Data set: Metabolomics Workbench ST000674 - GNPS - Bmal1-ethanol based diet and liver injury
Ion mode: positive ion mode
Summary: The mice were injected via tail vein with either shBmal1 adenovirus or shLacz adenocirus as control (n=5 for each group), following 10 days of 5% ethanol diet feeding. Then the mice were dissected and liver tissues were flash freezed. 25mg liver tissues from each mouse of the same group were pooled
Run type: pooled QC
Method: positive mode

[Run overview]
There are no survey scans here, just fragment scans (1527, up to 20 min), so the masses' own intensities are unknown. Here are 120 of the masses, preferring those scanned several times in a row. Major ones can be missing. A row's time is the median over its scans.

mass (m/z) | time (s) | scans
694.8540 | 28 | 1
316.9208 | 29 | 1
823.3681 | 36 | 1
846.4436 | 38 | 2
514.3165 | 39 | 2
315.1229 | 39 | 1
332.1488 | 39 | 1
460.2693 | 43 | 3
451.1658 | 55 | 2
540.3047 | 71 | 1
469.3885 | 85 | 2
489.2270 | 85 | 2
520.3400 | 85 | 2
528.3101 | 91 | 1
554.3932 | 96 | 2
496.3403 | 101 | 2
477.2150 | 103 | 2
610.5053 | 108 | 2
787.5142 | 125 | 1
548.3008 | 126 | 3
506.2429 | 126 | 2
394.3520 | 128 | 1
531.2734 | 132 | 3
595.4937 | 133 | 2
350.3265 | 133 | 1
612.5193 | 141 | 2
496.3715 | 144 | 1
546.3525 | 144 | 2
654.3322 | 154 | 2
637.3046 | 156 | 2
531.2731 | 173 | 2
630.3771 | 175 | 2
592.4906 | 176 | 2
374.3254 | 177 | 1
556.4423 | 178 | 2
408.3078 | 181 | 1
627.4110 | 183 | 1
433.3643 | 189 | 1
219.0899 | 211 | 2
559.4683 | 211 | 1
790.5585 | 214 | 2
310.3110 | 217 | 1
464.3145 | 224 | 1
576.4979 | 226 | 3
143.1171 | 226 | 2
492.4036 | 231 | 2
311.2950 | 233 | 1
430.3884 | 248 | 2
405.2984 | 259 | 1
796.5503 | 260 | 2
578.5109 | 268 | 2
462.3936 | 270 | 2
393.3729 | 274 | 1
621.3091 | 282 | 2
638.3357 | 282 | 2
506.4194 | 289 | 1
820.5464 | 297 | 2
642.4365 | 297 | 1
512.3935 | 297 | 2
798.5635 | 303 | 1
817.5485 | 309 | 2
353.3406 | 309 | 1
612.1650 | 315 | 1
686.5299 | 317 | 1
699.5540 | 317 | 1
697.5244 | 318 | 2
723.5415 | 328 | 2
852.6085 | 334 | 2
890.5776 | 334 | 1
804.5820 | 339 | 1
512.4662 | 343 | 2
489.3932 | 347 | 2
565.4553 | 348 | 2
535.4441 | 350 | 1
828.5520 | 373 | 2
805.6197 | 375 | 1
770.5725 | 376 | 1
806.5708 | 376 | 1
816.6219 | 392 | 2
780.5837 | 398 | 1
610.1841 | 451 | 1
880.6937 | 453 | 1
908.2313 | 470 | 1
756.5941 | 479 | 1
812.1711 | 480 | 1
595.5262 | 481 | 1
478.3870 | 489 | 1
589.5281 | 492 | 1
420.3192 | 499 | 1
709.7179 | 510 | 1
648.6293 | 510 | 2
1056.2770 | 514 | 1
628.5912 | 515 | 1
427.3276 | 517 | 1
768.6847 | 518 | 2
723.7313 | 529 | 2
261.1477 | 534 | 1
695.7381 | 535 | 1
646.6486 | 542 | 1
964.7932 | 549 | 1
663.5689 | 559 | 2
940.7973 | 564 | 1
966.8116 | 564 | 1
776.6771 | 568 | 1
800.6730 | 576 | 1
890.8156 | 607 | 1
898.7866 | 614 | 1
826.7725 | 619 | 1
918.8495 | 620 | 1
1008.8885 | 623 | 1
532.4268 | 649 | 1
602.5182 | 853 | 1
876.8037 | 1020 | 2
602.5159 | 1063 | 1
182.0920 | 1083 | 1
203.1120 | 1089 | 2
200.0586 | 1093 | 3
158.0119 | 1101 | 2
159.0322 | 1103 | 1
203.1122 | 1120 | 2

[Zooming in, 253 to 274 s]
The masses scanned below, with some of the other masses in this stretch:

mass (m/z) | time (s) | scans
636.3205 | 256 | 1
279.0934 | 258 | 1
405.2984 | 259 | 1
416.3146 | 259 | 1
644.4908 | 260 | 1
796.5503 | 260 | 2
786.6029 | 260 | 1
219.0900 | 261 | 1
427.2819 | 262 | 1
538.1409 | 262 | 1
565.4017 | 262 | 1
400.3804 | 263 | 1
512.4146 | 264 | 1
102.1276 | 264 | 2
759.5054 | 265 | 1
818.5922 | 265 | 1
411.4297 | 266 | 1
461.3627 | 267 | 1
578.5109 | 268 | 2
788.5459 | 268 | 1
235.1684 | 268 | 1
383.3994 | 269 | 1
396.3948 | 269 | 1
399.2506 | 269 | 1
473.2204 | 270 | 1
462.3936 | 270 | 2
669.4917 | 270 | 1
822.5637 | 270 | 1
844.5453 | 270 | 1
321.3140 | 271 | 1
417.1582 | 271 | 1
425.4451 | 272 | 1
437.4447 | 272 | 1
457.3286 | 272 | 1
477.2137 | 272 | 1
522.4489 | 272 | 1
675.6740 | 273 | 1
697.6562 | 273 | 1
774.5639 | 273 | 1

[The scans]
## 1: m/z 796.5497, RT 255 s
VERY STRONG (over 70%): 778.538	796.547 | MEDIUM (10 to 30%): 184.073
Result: Ion C44H79NO9P+, likely [M+H]+ of C44H78NO9P; structure open. (p = 0.76).
Annotated peaks: 184.073 = C5H15NO4P+; 778.538 = C44H77NO8P+ loss of H2O; 796.547 = precursor

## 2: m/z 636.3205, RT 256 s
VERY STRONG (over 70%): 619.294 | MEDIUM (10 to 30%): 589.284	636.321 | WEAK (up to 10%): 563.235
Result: Losses from the precursor: NH3 to 619.294. Ranked ion formulas (unconfirmed): C33H52NO7P2+ 0.19.

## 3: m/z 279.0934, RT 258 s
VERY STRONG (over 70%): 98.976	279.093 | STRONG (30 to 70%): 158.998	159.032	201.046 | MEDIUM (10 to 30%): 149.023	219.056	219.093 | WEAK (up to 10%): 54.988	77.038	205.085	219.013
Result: The ion is C18H16OP+. Some main peaks are unassigned, so the spectrum may be mixed.

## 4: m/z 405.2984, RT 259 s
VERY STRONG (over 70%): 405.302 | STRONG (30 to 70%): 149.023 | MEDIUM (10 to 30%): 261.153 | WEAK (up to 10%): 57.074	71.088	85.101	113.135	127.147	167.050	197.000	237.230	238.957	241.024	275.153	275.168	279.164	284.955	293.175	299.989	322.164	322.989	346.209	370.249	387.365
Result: Tentative composition C25H41O4+. A better scan would help confirm this. (p = 0.72).
Annotated peaks: 85.101 = C6H13+; 149.023 = C8H5O3+; 167.050 = C12H7O+; 405.302 = precursor

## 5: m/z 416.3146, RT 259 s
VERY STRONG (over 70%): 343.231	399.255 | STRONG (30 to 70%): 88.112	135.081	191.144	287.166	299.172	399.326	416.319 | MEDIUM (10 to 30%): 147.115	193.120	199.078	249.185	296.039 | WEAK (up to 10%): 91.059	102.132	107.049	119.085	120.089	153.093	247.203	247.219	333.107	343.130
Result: Low-mass fragments fit 135.081 C9H11O+, 119.085 C9H11+, 88.112 C5H14N+.

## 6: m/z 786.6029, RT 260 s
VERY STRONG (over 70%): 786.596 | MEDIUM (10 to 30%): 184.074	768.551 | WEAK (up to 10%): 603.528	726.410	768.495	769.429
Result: phosphatidylcholine; PC 36:2; C44H84NO8P; [M+H]+. Sum composition; the individual chains are not resolved.
Annotated peaks: 184.074 = C5H15NO4P+; 786.596 = precursor

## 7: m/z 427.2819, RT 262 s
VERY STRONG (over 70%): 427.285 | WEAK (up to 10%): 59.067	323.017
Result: The ion is C25H40NaO4+. Another ion of the same compound would help confirm this.

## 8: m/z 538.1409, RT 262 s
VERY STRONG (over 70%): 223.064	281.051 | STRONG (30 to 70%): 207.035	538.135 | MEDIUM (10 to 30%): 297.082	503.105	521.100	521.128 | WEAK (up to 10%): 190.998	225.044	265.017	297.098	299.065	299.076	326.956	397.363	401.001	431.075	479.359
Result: Likely siloxane background ion. (p = 0.95)

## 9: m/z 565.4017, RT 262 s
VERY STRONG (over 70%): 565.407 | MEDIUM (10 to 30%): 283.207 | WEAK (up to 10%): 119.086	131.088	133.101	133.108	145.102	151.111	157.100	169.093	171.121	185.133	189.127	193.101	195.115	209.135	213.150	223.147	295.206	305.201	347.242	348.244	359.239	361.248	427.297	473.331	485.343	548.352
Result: The ion is C40H53O2+. A better scan would help confirm this.

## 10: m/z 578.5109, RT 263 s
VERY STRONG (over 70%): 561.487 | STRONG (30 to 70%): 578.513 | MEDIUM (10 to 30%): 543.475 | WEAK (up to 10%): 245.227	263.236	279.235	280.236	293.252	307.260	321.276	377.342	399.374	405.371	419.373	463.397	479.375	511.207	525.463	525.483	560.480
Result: Tentative composition C36H68NO4+. A better scan would help confirm this. (p = 0.50).
Chance of each structure for C36H64O4 [M+NH4]+: CCCCCCC1C=CC(CCCCCCCC(=O)O)C(C=CCCCCCCCC(=O)O)C1CCCCCC, p=15%; CCCCCC=CCC1C(CCCCCC)C=CC(CCCCCCCC(=O)O)C1CCCCCCCC(=O)O, p=6%; CCCCCC1C=CC(CCCCCCCCC(=O)O)C(C=CCCCCCCCCC(=O)O)C1CCCCC, p=4%; other, p=75%
Annotated peaks: 561.487 = C36H65O4+ loss of NH3; 578.513 = precursor

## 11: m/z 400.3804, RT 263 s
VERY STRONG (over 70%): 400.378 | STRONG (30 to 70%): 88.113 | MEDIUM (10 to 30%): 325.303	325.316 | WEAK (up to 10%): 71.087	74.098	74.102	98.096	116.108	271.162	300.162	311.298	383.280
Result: Tentative composition C24H50NO3+. A better scan would help confirm this.

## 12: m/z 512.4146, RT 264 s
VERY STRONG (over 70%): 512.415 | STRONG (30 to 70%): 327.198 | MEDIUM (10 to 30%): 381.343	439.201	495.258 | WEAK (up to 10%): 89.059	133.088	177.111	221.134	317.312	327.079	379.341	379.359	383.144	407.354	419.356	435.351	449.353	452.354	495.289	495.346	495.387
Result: Tentative composition C26H58NO8+. A better scan would help confirm this.

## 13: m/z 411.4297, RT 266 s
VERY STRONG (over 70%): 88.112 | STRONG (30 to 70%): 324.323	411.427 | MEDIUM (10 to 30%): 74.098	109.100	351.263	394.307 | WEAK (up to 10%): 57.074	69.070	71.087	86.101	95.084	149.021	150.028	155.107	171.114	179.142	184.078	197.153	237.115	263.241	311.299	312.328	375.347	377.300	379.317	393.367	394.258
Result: Low-mass fragments fit 155.107 C9H15O2+, 88.112 C5H14N+.

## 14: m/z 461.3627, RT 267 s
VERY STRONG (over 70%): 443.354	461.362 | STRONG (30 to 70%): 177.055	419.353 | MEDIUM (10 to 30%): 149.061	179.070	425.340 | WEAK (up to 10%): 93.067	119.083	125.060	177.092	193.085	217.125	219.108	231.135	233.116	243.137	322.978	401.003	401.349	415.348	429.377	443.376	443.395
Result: Ion C29H49O4+, likely [M+H]+ of C29H48O4; structure open. (p = 0.82).
Chance of each structure for C29H48O4 [M+H]+: Cc1c(O)c(C)c(C(=O)O)c2c1CCC(C)(CCCC(C)CCCC(C)CCCC(C)C)O2, p=6%; Cc1c(C)c2c(c(C(=O)O)c1O)CCC(C)(CCCC(C)CCCC(C)CCCC(C)C)O2, p=5%; other, p=89%
Annotated peaks: 125.060 = C7H9O2+; 177.055 = C10H9O3+; 179.070 = C10H11O3+; 243.137 = C16H19O2+; 419.353 = C27H47O3+ loss of C2H2O; 425.340 = C29H45O2+ loss of 2 H2O; 443.354 = C29H47O3+ loss of H2O; 461.362 = precursor

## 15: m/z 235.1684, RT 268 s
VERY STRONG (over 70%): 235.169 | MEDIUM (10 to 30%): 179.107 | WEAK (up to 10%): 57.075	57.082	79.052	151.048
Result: Ion C15H23O2+, likely [M+H]+ of C15H22O2; structure open. (p = 0.74).
Annotated peaks: 179.107 = C11H15O2+ loss of C4H8; 235.169 = precursor

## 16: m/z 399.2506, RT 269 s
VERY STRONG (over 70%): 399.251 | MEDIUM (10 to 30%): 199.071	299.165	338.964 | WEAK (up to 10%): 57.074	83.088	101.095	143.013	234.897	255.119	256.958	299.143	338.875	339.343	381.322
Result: Tentative composition C18H40O7P+. This spectrum alone may not be enough to confirm it.

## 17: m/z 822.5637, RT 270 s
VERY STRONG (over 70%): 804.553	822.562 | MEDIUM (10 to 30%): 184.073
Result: Likely the lipid PC 38:6;O (C46H80NO9P, [M+H]+). (p = 0.83).
Annotated peaks: 184.073 = C5H15NO4P+; 804.553 = C46H79NO8P+ loss of H2O; 822.562 = precursor

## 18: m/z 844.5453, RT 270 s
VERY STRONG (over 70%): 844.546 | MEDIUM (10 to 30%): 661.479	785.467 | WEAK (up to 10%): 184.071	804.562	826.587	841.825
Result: Comes out with scan 17, and the two masses fit one molecule, C46H80NO9P, as [M+H]+ there and [M+Na]+ here. So this ion is probably C46H80NNaO9P+.

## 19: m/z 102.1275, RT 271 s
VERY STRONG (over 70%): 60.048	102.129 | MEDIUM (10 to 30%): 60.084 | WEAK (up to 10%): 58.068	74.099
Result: Tentative composition C6H16N+. Possibly formed in the source.

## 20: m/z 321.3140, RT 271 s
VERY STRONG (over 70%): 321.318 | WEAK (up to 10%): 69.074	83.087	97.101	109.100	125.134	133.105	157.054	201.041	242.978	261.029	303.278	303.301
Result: Low-mass fragments fit 97.101 C7H13+.

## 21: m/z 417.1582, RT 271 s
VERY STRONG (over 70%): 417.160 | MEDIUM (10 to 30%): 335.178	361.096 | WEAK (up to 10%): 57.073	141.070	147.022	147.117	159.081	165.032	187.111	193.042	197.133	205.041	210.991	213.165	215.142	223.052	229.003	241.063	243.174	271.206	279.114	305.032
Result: Tentatively CC(C)(C)c1ccc(OP2OCC3(COP(O)OC3)CO2)c(C(C)(C)C)c1 (C19H30O6P2, [M+H]+). (p = 0.57).
Chance of each structure for C19H30O6P2 [M+H]+: CC(C)(C)c1ccc(OP2OCC3(COP(O)OC3)CO2)c(C(C)(C)C)c1, p=57%; other, p=43%
Annotated peaks: 141.070 = C11H9+; 147.022 = C5H8O3P+; 147.117 = C11H15+; 159.081 = C11H11O+; 197.133 = C15H17+; 213.165 = C16H21+; 223.052 = C11H12O3P+; 229.003 = C5H11O6P2+; 243.174 = C17H23O+; 335.178 = C19H28O3P+ loss of H3O3P; 361.096 = C15H23O6P2+ loss of C4H8; 417.160 = precursor

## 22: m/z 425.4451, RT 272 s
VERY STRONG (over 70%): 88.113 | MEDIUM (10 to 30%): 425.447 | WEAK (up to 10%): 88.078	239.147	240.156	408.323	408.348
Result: Low-mass fragments fit 88.113 C5H14N+. Ranked ion formulas (unconfirmed): C27H57N2O+ 0.25.

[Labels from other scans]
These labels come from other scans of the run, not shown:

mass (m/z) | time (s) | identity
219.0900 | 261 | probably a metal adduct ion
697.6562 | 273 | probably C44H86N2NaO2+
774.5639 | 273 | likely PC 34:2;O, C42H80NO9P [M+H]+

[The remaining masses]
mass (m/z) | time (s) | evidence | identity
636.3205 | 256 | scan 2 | unknown
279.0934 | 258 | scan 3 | probably C18H16OP+ (the spectrum may be mixed)
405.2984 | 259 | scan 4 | tentatively C25H41O4+
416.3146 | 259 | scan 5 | unknown
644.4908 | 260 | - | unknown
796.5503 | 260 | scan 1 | probably C44H78NO9P [M+H]+
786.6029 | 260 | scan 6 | PC 36:2, C44H84NO8P [M+H]+
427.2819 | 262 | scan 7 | probably C25H40NaO4+
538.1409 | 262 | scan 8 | probably a siloxane background ion
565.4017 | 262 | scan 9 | probably C40H53O2+
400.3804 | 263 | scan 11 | tentatively C24H50NO3+
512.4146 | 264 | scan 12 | tentatively C26H58NO8+
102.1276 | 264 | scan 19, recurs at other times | tentatively C6H16N+ (perhaps background, or a peak's tail)
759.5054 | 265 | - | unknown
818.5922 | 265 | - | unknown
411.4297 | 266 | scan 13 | unknown
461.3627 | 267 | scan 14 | probably C29H48O4 [M+H]+
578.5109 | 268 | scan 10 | tentatively C36H68NO4+
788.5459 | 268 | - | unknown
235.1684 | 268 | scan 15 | probably C15H22O2 [M+H]+
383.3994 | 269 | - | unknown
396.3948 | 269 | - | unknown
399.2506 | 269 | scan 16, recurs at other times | tentatively C18H40O7P+ (perhaps background, or a peak's tail)
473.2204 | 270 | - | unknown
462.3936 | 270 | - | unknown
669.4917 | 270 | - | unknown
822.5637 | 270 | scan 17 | likely PC 38:6;O, C46H80NO9P [M+H]+
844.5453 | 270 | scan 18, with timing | probably [M+Na]+ of the molecule that gives 822.5637 (likely PC 38:6;O)
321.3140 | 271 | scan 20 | unknown
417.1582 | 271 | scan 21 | tentatively CC(C)(C)c1ccc(OP2OCC3(COP(O)OC3)CO2)c(C(C)(C)C)c1, C19H30O6P2 [M+H]+, usually a lab contaminant
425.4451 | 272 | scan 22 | unknown
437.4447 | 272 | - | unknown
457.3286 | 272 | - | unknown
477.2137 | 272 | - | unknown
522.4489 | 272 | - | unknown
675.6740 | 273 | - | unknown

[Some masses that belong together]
- At 270 s, 2 masses probably come from one molecule, likely PC 38:6;O (C46H80NO9P): 822.5637 [M+H]+ and 844.5453 [M+Na]+.